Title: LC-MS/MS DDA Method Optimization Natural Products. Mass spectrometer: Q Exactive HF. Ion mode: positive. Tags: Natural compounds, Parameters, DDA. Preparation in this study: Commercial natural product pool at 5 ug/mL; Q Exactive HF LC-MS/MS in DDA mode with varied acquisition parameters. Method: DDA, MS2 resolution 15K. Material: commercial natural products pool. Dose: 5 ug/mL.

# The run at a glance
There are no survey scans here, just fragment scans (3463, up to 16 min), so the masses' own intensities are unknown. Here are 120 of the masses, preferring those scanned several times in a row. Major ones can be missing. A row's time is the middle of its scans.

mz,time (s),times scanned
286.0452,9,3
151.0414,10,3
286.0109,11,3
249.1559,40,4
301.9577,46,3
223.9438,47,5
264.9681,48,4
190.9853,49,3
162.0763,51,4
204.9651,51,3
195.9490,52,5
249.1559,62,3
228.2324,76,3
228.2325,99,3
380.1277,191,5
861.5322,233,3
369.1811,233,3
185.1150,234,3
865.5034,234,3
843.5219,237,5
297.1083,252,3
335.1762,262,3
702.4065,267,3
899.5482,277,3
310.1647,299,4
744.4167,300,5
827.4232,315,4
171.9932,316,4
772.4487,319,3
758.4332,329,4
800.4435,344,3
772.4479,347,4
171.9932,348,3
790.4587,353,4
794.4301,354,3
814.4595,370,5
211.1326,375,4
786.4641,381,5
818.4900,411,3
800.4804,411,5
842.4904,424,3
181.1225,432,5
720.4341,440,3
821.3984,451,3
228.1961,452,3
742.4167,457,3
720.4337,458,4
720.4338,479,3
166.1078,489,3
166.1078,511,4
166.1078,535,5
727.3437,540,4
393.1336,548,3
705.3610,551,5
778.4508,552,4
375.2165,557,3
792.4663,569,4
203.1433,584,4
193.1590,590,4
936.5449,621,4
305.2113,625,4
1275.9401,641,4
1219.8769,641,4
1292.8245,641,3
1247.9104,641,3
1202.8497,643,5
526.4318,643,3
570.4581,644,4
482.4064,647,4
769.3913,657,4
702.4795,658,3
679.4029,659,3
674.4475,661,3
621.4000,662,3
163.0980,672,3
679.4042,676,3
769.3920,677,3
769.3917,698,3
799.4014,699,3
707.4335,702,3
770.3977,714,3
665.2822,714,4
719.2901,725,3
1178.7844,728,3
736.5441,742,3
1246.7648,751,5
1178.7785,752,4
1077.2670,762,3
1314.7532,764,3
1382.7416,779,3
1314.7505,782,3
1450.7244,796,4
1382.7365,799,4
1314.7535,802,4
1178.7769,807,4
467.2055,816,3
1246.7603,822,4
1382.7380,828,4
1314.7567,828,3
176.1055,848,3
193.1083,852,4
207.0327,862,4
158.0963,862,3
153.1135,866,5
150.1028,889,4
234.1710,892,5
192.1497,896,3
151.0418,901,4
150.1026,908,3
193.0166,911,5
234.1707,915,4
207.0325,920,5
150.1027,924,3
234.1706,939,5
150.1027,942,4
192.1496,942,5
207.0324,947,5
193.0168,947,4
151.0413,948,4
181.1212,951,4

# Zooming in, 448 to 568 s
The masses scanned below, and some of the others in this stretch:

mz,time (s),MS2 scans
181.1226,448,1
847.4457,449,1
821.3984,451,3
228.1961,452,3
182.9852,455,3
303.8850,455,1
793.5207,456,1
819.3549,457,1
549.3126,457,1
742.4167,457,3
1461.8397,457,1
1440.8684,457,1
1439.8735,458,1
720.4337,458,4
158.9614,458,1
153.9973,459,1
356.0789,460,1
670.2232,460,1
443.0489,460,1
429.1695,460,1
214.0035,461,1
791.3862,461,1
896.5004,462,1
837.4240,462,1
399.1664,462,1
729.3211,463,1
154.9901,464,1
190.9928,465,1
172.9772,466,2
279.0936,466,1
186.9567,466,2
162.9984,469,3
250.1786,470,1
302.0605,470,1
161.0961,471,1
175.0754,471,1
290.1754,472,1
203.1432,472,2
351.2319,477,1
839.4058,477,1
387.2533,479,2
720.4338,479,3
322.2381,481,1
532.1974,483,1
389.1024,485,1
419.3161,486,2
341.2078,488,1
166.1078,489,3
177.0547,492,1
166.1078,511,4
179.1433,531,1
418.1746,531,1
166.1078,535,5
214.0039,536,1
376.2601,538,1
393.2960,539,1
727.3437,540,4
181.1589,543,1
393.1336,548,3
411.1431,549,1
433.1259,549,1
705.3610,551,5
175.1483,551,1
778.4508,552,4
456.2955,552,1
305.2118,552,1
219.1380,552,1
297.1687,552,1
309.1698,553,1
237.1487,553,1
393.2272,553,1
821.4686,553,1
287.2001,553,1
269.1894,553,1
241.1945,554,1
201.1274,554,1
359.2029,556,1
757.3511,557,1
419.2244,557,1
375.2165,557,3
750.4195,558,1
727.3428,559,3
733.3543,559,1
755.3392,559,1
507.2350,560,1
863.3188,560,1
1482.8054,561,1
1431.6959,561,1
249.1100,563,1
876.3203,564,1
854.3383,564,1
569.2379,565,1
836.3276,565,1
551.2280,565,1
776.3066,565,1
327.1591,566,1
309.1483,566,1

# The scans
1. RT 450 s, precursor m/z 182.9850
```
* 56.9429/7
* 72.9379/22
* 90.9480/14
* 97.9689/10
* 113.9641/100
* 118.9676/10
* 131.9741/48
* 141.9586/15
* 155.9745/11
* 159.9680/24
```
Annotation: Likely inorganic or metal-containing ion. (p = 0.80)

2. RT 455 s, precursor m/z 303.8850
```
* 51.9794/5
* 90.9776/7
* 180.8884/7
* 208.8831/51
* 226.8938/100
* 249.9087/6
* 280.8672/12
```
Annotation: Likely inorganic or metal-containing ion. (p = 0.80)

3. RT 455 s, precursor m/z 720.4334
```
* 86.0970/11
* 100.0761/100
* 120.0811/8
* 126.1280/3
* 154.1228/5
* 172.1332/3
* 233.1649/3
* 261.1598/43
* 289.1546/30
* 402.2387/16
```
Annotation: [M+H]+ of C40H57N5O7; probably Carfilzomib, CC(C)CC(NC(=O)C(CCc1ccccc1)NC(=O)CN1CCOCC1)C(=O)NC(Cc1ccccc1)C(=O)NC(CC(C)C)C(=O)C1(C)CO1 or a near isomer. (p = 0.80).
Fragment ions:
  m/z 86.0970 C5H12N+
  m/z 100.0761 C5H10NO+
  m/z 120.0811 C8H10N+
  m/z 154.1228 C9H16NO+
  m/z 261.1598 C15H21N2O2+
  m/z 289.1546 C16H21N2O3+
  m/z 402.2387 C22H32N3O4+

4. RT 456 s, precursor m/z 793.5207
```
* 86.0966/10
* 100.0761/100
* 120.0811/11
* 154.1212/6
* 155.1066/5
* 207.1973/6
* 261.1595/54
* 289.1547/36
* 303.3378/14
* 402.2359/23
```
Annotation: Tentative composition C44H69N6O7+. (p = 0.88).
Fragment ions:
  m/z 86.0966 C5H12N+
  m/z 100.0761 C5H10NO+
  m/z 120.0811 C8H10N+
  m/z 155.1066 C9H15O2+
  m/z 261.1595 C15H21N2O2+
  m/z 289.1547 C16H21N2O3+
  m/z 402.2359 C17H32N5O6+

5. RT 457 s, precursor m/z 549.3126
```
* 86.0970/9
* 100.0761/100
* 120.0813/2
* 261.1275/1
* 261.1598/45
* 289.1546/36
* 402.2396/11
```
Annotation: Small ions: 100.0761 C5H10NO+, 86.0970 C5H12N+.

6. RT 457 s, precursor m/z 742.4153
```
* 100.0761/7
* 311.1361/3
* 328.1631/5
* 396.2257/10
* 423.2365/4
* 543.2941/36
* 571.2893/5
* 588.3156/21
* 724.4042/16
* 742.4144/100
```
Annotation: Elutes with scan 3, and the two masses fit one molecule, C40H57N5O7, as [M+H]+ there and [M+Na]+ here. [M+Na]+ of C40H57N5O7; probably Carfilzomib, CC(C)CC(NC(=O)C(CCc1ccccc1)NC(=O)CN1CCOCC1)C(=O)NC(Cc1ccccc1)C(=O)NC(CC(C)C)C(=O)C1(C)CO1 or a near isomer. (p = 0.75).
Fragment ions:
  m/z 100.0761 C5H10NO+
  m/z 543.2941 C30H40N4NaO4+
  m/z 571.2893 C31H40N4NaO5+
  m/z 588.3156 C31H43N5NaO5+
  m/z 724.4042 C40H55N5NaO6+ loss of H2O
  m/z 742.4144 C40H57N5NaO7+ precursor

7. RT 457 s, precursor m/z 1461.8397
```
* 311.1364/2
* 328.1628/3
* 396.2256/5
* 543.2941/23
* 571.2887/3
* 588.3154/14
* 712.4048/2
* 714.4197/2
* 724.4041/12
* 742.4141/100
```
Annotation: Appears at about the same time as scan 3, and together they fit one molecule, C40H57N5O7, as [M+H]+ there and [2M+Na]+ here. That would make the ion C80H114N10NaO14+.

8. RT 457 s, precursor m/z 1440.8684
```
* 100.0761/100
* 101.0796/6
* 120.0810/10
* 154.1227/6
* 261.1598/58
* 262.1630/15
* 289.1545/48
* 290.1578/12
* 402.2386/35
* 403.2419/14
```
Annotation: The ion is C80H115N10O14+. The selected precursor is its M+1 isotope peak. (p = 0.95)

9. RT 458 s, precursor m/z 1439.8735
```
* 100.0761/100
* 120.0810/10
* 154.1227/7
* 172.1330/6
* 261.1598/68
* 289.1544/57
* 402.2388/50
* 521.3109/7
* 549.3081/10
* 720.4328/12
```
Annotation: Small ions: 154.1227 C9H16NO+, 120.0810 C8H10N+, 100.0761 C5H10NO+.

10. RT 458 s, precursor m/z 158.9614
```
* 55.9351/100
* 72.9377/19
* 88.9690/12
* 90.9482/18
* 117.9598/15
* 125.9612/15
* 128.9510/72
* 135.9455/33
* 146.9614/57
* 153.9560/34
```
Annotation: Likely salt cluster ion. (p = 0.80)

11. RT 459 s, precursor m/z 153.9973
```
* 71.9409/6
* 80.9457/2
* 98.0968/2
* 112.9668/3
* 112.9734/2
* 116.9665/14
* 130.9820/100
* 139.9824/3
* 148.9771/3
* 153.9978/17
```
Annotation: Likely inorganic or metal-containing ion. (p = 0.80)

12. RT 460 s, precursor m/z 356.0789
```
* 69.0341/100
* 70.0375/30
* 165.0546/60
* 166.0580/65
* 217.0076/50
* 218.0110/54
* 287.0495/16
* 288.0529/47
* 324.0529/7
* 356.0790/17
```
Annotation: Likely metal adduct ion. (p = 0.51)

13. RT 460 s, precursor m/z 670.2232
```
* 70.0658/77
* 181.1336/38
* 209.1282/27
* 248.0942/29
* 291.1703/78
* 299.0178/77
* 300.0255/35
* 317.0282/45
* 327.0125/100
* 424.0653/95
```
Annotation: Tentatively CC(C)CC1C(=O)N2CCCC2C2(O)OC(NC(=O)C3(O)C=C4c5cccc6[nH]c(Br)c(c56)CC4N(C)C3)(C(C)C)C(=O)N12 or a related isomer (C32H40BrN5O6, [M+H]+). (p = 0.52). Likely class: Ergoline and derivatives.
Possible structures for C32H40BrN5O6 [M+H]+ (probability):
  0.26 CC(C)CC1C(=O)N2CCCC2C2(O)OC(NC(=O)C3(O)C=C4c5cccc6[nH]c(Br)c(c56)CC4N(C)C3)(C(C)C)C(=O)N12
  0.06 CCC(C)C1C(=O)N2CCCC2C2(O)OC(NC(=O)C3(O)C=C4c5cccc6[nH]c(Br)c(c56)CC4N(C)C3)(C(C)C)C(=O)N12 (in silico)
  0.68 not listed
Fragment ions:
  m/z 70.0658 C4H8N+
  m/z 181.1336 C10H17N2O+
  m/z 209.1282 C11H17N2O2+
  m/z 248.0942 C14H10N5+
  m/z 291.1703 C16H23N2O3+
  m/z 299.0178 C15H12BrN2+
  m/z 317.0282 C15H14BrN2O+
  m/z 327.0125 C16H12BrN2O+
  m/z 424.0653 C21H19BrN3O2+

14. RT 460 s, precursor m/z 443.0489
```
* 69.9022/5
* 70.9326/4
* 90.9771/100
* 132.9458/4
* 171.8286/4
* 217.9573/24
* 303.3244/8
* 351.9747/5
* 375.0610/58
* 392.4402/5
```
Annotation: Likely inorganic or metal-containing ion. (p = 0.65)

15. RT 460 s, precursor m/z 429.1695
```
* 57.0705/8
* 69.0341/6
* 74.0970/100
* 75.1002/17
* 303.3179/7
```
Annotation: Small ions: 74.0970 C4H12N+, 69.0341 C4H5O+, 57.0705 C4H9+. Formula candidates: C19H29N2O7S+, score 0.33.

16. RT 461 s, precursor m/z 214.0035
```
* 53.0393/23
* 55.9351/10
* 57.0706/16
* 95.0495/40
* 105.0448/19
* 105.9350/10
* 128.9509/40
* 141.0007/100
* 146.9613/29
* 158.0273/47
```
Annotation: Likely inorganic or metal-containing ion. A better scan would help confirm this. (p = 0.78)

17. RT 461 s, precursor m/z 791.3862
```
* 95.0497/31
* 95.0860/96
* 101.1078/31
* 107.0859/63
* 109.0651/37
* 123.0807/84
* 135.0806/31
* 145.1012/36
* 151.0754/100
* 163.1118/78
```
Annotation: Tentatively COC1C=COC2(C)Oc3c(C)c(O)c4c(O)c(c5c(c4c3C2=O)=NC2(CCNCC2)N=5)NC(=O)C(C)=CC=CC(C)C(O)C(C)C(O)C(C)C(OC(C)=O)C1C or a related isomer (C42H54N4O11, [M+H]+). (p = 0.52).
Fragment ions:
  m/z 95.0497 C6H7O+
  m/z 95.0860 C7H11+
  m/z 101.1078 C5H13N2+
  m/z 107.0859 C8H11+
  m/z 109.0651 C7H9O+
  m/z 123.0807 C8H11O+
  m/z 135.0806 C9H11O+
  m/z 145.1012 C11H13+
  m/z 151.0754 C9H11O2+
  m/z 163.1118 C11H15O+

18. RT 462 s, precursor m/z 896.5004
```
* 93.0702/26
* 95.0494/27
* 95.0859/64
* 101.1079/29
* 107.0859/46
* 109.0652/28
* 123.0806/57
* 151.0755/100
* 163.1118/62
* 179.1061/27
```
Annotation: Small ions: 163.1118 C11H15O+, 123.0806 C8H11O+, 109.0652 C7H9O+, 107.0859 C8H11+, 101.1079 C5H13N2+, 95.0859 C7H11+, 95.0494 C6H7O+, 93.0702 C7H9+.

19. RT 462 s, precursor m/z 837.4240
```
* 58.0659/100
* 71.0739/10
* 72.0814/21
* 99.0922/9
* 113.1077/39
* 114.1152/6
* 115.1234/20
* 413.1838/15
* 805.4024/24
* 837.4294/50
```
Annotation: Likely formula C44H60N4O12 ([M+H]+, ion C44H61N4O12+). (p = 0.90).
Possible structures for C44H60N4O12 [M+H]+ (probability):
  0.24 Rifametane, CCN(CC)C(C)=NN=Cc1c2c(O)c3c(O)c(C)c4c(c3c1O)C(=O)C(C)(OC=CC(OC)C(C)C(OC(C)=O)C(C)C(O)C(C)C(O)C(C)C=CC=C(C)C(=O)N2)O4
  0.23 CCN1CCN(N=Cc2c3c(O)c4c(O)c(C)c5c(c4c2O)C(=O)C(C)(OC=CC(OC)C(C)C(OC(C)=O)C(C)C(O)C(C)C(O)C(C)C=CC=C(C)C(=O)N3)O5)CC1
  0.07 COC1C=COC2(C)Oc3c(C)c(O)c4c(O)c(c(C=NN5CCCN(C)CC5)c(O)c4c3C2=O)NC(=O)C(C)=CC=CC(C)C(O)C(C)C(O)C(C)C(OC(C)=O)C1C
  0.46 not listed
Fragment ions:
  m/z 58.0659 C3H8N+
  m/z 72.0814 C4H10N+
  m/z 99.0922 C5H11N2+
  m/z 113.1077 C6H13N2+
  m/z 115.1234 C6H15N2+
  m/z 805.4024 C43H57N4O11+ loss of CH4O
  m/z 837.4294 C44H61N4O12+ precursor

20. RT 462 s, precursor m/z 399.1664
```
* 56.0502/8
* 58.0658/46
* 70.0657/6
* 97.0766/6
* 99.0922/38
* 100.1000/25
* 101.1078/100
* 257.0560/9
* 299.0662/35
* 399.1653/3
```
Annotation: Small ions: 101.1078 C5H13N2+, 99.0922 C5H11N2+, 97.0766 C5H9N2+, 70.0657 C4H8N+, 58.0658 C3H8N+, 56.0502 C3H6N+.

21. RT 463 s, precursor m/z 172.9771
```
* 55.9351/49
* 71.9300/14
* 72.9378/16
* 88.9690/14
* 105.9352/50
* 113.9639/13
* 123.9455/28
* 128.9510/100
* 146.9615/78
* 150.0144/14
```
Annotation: Likely inorganic or metal-containing ion. (p = 0.80)

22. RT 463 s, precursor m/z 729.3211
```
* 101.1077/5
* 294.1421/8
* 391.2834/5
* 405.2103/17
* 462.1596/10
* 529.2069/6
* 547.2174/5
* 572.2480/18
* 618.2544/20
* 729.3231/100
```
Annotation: Tentative composition C36H46N6NaO9+. (p = 0.69).
Possible structures for C36H46N6O9 [M+Na]+ (probability):
  0.12 CC1CC2C(=O)OCC(NC(=O)C(Cc3ccccc3)NC(=O)Cc3ccco3)C(=O)N3CCCC3C(=O)N(C)C(C)C(=O)NC(C)C(=O)N2C1 (in silico)
  0.04 CC1CC2C(=O)OCC(NC(=O)C(Cc3ccccc3)NC(=O)C=CC=CC=O)C(=O)N3CCCC3C(=O)N(C)C(C)C(=O)NC(C)C(=O)N2C1 (in silico)
  0.84 not listed
Fragment ions:
  m/z 101.1077 C5H13N2+
  m/z 462.1596 C18H25N5NaO8+
  m/z 572.2480 C29H35N5NaO6+
  m/z 618.2544 C30H37N5NaO8+
  m/z 729.3231 C36H46N6NaO9+ precursor

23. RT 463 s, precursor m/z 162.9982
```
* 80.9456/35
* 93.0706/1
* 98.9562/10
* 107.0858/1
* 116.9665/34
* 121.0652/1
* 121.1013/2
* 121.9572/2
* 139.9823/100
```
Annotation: Likely inorganic or metal-containing ion. (p = 0.80)

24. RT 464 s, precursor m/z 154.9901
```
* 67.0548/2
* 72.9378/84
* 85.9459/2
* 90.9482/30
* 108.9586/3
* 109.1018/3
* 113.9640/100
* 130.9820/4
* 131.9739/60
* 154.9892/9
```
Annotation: Likely inorganic or metal-containing ion. (p = 0.80)

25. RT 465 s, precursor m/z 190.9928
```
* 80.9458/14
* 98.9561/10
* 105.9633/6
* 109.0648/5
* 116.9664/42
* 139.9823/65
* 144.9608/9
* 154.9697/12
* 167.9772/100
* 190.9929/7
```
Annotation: Likely inorganic or metal-containing ion. (p = 0.80)

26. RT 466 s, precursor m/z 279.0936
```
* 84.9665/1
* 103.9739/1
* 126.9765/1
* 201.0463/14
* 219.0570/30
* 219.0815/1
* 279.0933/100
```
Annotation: [M+H]+ of C18H15OP; best candidate, uncertain: Triphenylphosphine oxide, O=P(c1ccccc1)(c1ccccc1)c1ccccc1.

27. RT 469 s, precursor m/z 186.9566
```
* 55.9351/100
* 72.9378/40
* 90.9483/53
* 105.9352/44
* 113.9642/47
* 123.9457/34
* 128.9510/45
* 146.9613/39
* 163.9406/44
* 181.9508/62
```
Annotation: Likely inorganic or metal-containing ion. (p = 0.80)

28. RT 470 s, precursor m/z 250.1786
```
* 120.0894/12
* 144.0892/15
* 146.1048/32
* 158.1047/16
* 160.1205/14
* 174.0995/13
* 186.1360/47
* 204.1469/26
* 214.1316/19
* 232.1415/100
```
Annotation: Tentative composition C13H25NNaO2+. This ion alone may not settle the call.

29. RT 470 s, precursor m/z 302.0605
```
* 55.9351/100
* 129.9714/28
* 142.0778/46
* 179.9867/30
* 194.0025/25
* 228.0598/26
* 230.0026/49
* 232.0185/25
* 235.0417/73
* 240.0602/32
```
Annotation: Likely iron adduct ion: FeC15H18O3+. (p = 0.80)

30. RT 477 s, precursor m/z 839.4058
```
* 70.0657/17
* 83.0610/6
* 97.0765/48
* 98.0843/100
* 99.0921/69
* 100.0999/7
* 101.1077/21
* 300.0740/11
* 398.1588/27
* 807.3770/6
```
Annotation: Tentatively COC1C=COC2(C)Oc3c(C)c(O)c4c(O)c(c(C=NN5CCN(C)CC5)c(O)c4c3C2=O)NC(=O)C(CO)=CC=CC(C)C(O)C(C)C(O)C(C)C(OC(C)=O)C1C or a related isomer (C43H58N4O13, [M+H]+). (p = 0.52).
Fragment ions:
  m/z 70.0657 C4H8N+
  m/z 83.0610 C4H7N2+
  m/z 97.0765 C5H9N2+
  m/z 99.0921 C5H11N2+
  m/z 101.1077 C5H13N2+
  m/z 300.0740 C15H12N2O5+•

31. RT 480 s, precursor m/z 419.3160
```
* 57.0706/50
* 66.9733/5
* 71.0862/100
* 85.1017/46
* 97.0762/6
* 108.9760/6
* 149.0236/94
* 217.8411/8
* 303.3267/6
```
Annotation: Likely formula C26H42O4 ([M+H]+, ion C26H43O4+). (p = 0.97). Likely class: Benzene and substituted derivatives.
Fragment ions:
  m/z 57.0706 C4H9+
  m/z 71.0862 C5H11+
  m/z 85.1017 C6H13+
  m/z 149.0236 C8H5O3+

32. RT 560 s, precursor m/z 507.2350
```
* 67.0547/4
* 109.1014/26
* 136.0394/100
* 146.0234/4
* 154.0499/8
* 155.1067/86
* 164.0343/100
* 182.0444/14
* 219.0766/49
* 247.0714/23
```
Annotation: Likely formula C25H34N2O9 ([M+H]+, ion C25H35N2O9+). (p = 0.98). Likely class: Benzene and substituted derivatives.
Possible structures for C25H34N2O9 [M+H]+ (probability):
  0.13 Antimycin A4a, CCCCC1C(=O)OC(C)C(NC(=O)c2cccc(NC=O)c2O)C(=O)OC(C)C1OC(=O)C(C)C
  0.11 Antimycin A4, CCCCC1C(=O)OC(C)C(NC(=O)c2cccc(NC=O)c2O)C(=O)OC(C)C1OC(=O)CCC
  0.76 not listed
Fragment ions:
  m/z 109.1014 C8H13+
  m/z 136.0394 C7H6NO2+
  m/z 154.0499 C7H8NO3+
  m/z 155.1067 C9H15O2+
  m/z 164.0343 C8H6NO3+
  m/z 182.0444 C8H8NO4+
  m/z 219.0766 C11H11N2O3+
  m/z 247.0714 C12H11N2O4+

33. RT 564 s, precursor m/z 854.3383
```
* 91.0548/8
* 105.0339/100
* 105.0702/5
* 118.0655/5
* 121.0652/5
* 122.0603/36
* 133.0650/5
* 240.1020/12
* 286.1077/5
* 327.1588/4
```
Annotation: [M+H]+ of C47H51NO14; best candidate, uncertain: Paclitaxel, CC(=O)OC1C(=O)C2(C)C(O)CC3OCC3(OC(C)=O)C2C(OC(=O)c2ccccc2)C2(O)CC(OC(=O)C(O)C(NC(=O)c3ccccc3)c3ccccc3)C(C)=C1C2(C)C. (p = 0.53).
Possible structures for C47H51NO14 [M+H]+ (probability):
  0.53 Paclitaxel, CC(=O)OC1C(=O)C2(C)C(O)CC3OCC3(OC(C)=O)C2C(OC(=O)c2ccccc2)C2(O)CC(OC(=O)C(O)C(NC(=O)c3ccccc3)c3ccccc3)C(C)=C1C2(C)C
  0.05 CC(=O)OC1C(=O)C2(C)C(O)CC3OCC3(OC(=O)c3ccccc3)C2C(OC(C)=O)C2(O)CC(OC(=O)C(O)C(NC(=O)c3ccccc3)c3ccccc3)C(C)=C1C2(C)C
  0.42 not listed
Fragment ions:
  m/z 91.0548 C7H7+
  m/z 105.0339 C7H5O+
  m/z 105.0702 C8H9+
  m/z 118.0655 C8H8N+
  m/z 121.0652 C8H9O+
  m/z 122.0603 C7H8NO+
  m/z 133.0650 C9H9O+
  m/z 240.1020 C15H14NO2+
  m/z 286.1077 C16H16NO4+
  m/z 327.1588 C20H23O4+

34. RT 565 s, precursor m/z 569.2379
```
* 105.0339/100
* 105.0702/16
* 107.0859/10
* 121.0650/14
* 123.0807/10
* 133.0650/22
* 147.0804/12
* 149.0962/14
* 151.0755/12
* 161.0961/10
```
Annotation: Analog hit: Baccatin III | CC(=O)OC1=C2C(C)C(O)CC(O)(C(OC(=O)c3ccccc3)C3C4(OC(C)=O)COC4CC(O)C3(C)C1=O)C2(C)C | [M+H]+ | delta -18.0106 | -H2O. That gives C31H37O10+. Suggests water lost: an anhydro form, or an in-source dehydration ion of the same compound. Treat the relationship as a lead only.
Fragment ions:
  m/z 105.0339 C7H5O+
  m/z 105.0702 C8H9+
  m/z 107.0859 C8H11+
  m/z 121.0650 C8H9O+
  m/z 123.0807 C8H11O+
  m/z 133.0650 C9H9O+
  m/z 147.0804 C10H11O+
  m/z 149.0962 C10H13O+
  m/z 151.0755 C9H11O2+
  m/z 161.0961 C11H13O+

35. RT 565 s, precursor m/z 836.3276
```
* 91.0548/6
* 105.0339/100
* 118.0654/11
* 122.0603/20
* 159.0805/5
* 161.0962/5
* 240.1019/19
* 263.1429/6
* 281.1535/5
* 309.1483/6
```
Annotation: Appears at about the same time as scan 33, and together they fit one molecule, C47H51NO14, as [M+H]+ there and [M+H-H2O]+ here. The ion is then C47H50NO13+.
Fragment ions:
  m/z 91.0548 C7H7+
  m/z 105.0339 C7H5O+
  m/z 118.0654 C8H8N+
  m/z 122.0603 C7H8NO+
  m/z 159.0805 C11H11O+
  m/z 161.0962 C11H13O+
  m/z 240.1019 C15H14NO2+
  m/z 263.1429 C19H19O+
  m/z 281.1535 C19H21O2+
  m/z 309.1483 C20H21O3+

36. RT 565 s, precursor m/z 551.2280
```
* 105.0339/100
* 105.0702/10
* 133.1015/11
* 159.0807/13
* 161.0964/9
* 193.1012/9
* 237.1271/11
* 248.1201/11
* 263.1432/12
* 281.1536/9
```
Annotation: The ion is C31H35O9+. (p = 0.99).
Fragment ions:
  m/z 105.0339 C7H5O+
  m/z 105.0702 C8H9+
  m/z 133.1015 C10H13+
  m/z 159.0807 C11H11O+
  m/z 161.0964 C11H13O+
  m/z 193.1012 C15H13+
  m/z 237.1271 C17H17O+
  m/z 248.1201 C18H16O+•
  m/z 263.1432 C19H19O+
  m/z 281.1536 C19H21O2+

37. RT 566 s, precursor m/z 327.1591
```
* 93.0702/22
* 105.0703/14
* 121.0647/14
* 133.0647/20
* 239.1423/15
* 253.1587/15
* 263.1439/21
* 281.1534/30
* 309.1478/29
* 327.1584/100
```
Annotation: The ion is C20H23O4+. (p = 1.00).
Fragment ions:
  m/z 93.0702 C7H9+
  m/z 105.0703 C8H9+
  m/z 121.0647 C8H9O+
  m/z 133.0647 C9H9O+
  m/z 253.1587 C18H21O+ loss of C2H2O3
  m/z 263.1439 C19H19O+ loss of CH2O2 + H2O
  m/z 281.1534 C19H21O2+ loss of CH2O2
  m/z 327.1584 C20H23O4+ precursor

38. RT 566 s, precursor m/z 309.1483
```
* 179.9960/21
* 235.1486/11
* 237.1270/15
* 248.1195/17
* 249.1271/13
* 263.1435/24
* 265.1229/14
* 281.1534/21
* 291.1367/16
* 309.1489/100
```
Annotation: The ion is C20H21O3+. (p = 1.00).
Fragment ions:
  m/z 235.1486 C18H19+ loss of C2H2O3
  m/z 237.1270 C17H17O+ loss of C3H4O2
  m/z 248.1195 C18H16O+•
  m/z 249.1271 C18H17O+ loss of C2H4O2
  m/z 263.1435 C19H19O+ loss of CH2O2
  m/z 265.1229 C18H17O2+ loss of C2H4O
  m/z 281.1534 C19H21O2+ loss of CO
  m/z 309.1489 C20H21O3+ precursor

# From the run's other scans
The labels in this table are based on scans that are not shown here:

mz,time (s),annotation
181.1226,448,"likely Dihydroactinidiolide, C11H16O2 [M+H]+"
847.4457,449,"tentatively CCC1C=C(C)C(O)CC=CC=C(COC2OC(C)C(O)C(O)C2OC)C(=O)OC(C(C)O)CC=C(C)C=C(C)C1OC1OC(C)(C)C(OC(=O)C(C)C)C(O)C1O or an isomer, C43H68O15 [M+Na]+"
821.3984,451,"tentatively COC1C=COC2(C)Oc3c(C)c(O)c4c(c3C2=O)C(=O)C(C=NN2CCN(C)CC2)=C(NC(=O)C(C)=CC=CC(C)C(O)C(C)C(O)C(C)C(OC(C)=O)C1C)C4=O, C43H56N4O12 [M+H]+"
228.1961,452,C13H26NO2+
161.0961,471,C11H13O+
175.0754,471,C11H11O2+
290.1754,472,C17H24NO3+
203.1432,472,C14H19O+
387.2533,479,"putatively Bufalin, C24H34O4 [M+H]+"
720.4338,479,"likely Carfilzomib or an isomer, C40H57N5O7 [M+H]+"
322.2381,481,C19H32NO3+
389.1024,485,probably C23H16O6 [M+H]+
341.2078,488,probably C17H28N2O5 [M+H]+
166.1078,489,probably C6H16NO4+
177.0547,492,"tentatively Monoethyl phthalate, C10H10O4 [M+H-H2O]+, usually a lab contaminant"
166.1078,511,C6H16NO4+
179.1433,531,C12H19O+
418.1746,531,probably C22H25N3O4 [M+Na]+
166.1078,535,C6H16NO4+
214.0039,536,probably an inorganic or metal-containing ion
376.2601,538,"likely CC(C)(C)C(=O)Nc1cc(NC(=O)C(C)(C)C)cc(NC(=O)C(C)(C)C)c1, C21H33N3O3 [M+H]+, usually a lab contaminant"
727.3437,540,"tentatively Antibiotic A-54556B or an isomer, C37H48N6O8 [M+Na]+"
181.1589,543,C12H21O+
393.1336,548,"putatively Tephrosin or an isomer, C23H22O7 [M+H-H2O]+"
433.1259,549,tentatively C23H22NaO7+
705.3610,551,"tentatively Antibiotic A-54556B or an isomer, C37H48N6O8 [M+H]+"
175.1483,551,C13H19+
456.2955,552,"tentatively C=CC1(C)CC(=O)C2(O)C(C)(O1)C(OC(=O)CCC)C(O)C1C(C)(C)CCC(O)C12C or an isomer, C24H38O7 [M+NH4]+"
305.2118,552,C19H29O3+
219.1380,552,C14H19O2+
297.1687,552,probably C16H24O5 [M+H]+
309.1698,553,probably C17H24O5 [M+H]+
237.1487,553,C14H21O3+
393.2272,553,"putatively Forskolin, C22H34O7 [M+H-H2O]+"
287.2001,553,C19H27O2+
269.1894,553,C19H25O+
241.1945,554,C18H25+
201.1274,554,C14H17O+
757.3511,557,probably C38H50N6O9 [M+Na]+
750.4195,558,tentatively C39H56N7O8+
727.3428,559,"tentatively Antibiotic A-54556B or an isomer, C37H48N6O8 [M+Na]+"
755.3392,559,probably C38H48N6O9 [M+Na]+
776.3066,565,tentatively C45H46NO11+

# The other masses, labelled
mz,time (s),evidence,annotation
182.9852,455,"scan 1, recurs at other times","probably an inorganic or metal-containing ion (perhaps background, or a peak's tail)"
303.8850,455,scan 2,probably an inorganic or metal-containing ion
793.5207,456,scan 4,tentatively C44H69N6O7+
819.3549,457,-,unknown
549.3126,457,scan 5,unknown
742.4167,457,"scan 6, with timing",probably [M+Na]+ of the molecule that gives 720.4337 (likely Carfilzomib or an isomer)
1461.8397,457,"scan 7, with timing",probably [2M+Na]+ of the molecule that gives 720.4337 (likely Carfilzomib or an isomer)
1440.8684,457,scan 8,perhaps an isotope peak of C80H115N10O14+
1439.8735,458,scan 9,unknown
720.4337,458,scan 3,"likely Carfilzomib or an isomer, C40H57N5O7 [M+H]+"
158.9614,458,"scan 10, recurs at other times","probably a salt cluster ion (perhaps background, or a peak's tail)"
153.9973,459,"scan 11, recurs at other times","probably an inorganic or metal-containing ion (perhaps background, or a peak's tail)"
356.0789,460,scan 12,probably a metal adduct ion
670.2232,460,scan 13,"tentatively CC(C)CC1C(=O)N2CCCC2C2(O)OC(NC(=O)C3(O)C=C4c5cccc6[nH]c(Br)c(c56)CC4N(C)C3)(C(C)C)C(=O)N12 or an isomer, C32H40BrN5O6 [M+H]+"
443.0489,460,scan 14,probably an inorganic or metal-containing ion
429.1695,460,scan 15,unknown
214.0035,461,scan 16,probably an inorganic or metal-containing ion
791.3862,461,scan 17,"tentatively COC1C=COC2(C)Oc3c(C)c(O)c4c(O)c(c5c(c4c3C2=O)=NC2(CCNCC2)N=5)NC(=O)C(C)=CC=CC(C)C(O)C(C)C(O)C(C)C(OC(C)=O)C1C or an isomer, C42H54N4O11 [M+H]+"
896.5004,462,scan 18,unknown
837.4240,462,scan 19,probably C44H60N4O12 [M+H]+
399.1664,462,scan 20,unknown
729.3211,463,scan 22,tentatively C36H46N6NaO9+
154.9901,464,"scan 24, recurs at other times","probably an inorganic or metal-containing ion (perhaps background, or a peak's tail)"
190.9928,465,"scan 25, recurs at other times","probably an inorganic or metal-containing ion (perhaps background, or a peak's tail)"
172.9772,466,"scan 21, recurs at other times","probably an inorganic or metal-containing ion (perhaps background, or a peak's tail)"
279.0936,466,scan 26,"tentatively Triphenylphosphine oxide, C18H15OP [M+H]+, usually a lab contaminant"
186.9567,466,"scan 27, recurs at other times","probably an inorganic or metal-containing ion (perhaps background, or a peak's tail)"
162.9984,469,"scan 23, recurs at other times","probably an inorganic or metal-containing ion (perhaps background, or a peak's tail)"
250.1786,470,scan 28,tentatively C13H25NNaO2+
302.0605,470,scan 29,probably an iron adduct ion
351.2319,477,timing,probably [M+H-2H2O]+ of the molecule that gives 387.2533 (putatively Bufalin)
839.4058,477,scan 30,"tentatively COC1C=COC2(C)Oc3c(C)c(O)c4c(O)c(c(C=NN5CCN(C)CC5)c(O)c4c3C2=O)NC(=O)C(CO)=CC=CC(C)C(O)C(C)C(O)C(C)C(OC(C)=O)C1C or an isomer, C43H58N4O13 [M+H]+"
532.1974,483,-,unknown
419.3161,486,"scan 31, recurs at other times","probably C26H42O4 [M+H]+ (perhaps background, or a peak's tail)"
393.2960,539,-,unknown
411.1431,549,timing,probably [M+H]+ of the molecule that gives 393.1336 (putatively Tephrosin or an isomer)
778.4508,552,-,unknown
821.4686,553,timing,probably [2M+H]+ of the molecule that gives 393.2272 (putatively Forskolin)
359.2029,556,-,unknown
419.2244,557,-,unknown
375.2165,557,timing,probably [M+H-2H2O]+ of the molecule that gives 393.2272 (putatively Forskolin)
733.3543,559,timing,probably [M+H]+ of the molecule that gives 755.3392 (C38H48N6O9)
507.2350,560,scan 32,probably C25H34N2O9 [M+H]+
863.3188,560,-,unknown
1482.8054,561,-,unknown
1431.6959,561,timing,probably [2M+Na]+ of the molecule that gives 727.3428 (tentatively Antibiotic A-54556B or an isomer)
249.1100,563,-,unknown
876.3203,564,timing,probably [M+Na]+ of the molecule that gives 854.3383 (tentatively Paclitaxel)
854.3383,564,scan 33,"tentatively Paclitaxel, C47H51NO14 [M+H]+"
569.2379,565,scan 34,C31H37O10+
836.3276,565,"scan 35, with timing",probably [M+H-H2O]+ of the molecule that gives 854.3383 (tentatively Paclitaxel)
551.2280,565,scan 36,C31H35O9+
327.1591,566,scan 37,C20H23O4+
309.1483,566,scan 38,C20H21O3+

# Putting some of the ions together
- At 458 s, 3 masses probably come from one molecule, likely Carfilzomib or an isomer (C40H57N5O7): 720.4337 [M+H]+, 742.4167 [M+Na]+ and 1461.8397 [2M+Na]+.
- At 479 s, 2 masses probably come from one molecule, putatively Bufalin (C24H34O4): 387.2533 [M+H]+ and 351.2319 [M+H-2H2O]+.
- At 548 s, 2 masses probably come from one molecule, putatively Tephrosin or an isomer (C23H22O7): 393.1336 [M+H-H2O]+ and 411.1431 [M+H]+.
- At 553 s, 3 masses probably come from one molecule, putatively Forskolin (C22H34O7): 393.2272 [M+H-H2O]+, 375.2165 [M+H-2H2O]+ and 821.4686 [2M+H]+.
- At 559 s, 2 masses probably come from one molecule, tentatively Antibiotic A-54556B or an isomer (C37H48N6O8): 727.3428 [M+Na]+ and 1431.6959 [2M+Na]+.
- At 559 s, 2 masses probably come from one molecule, C38H48N6O9: 755.3392 [M+Na]+ and 733.3543 [M+H]+.
- At 564 s, 3 masses probably come from one molecule, tentatively Paclitaxel (C47H51NO14): 854.3383 [M+H]+, 876.3203 [M+Na]+ and 836.3276 [M+H-H2O]+.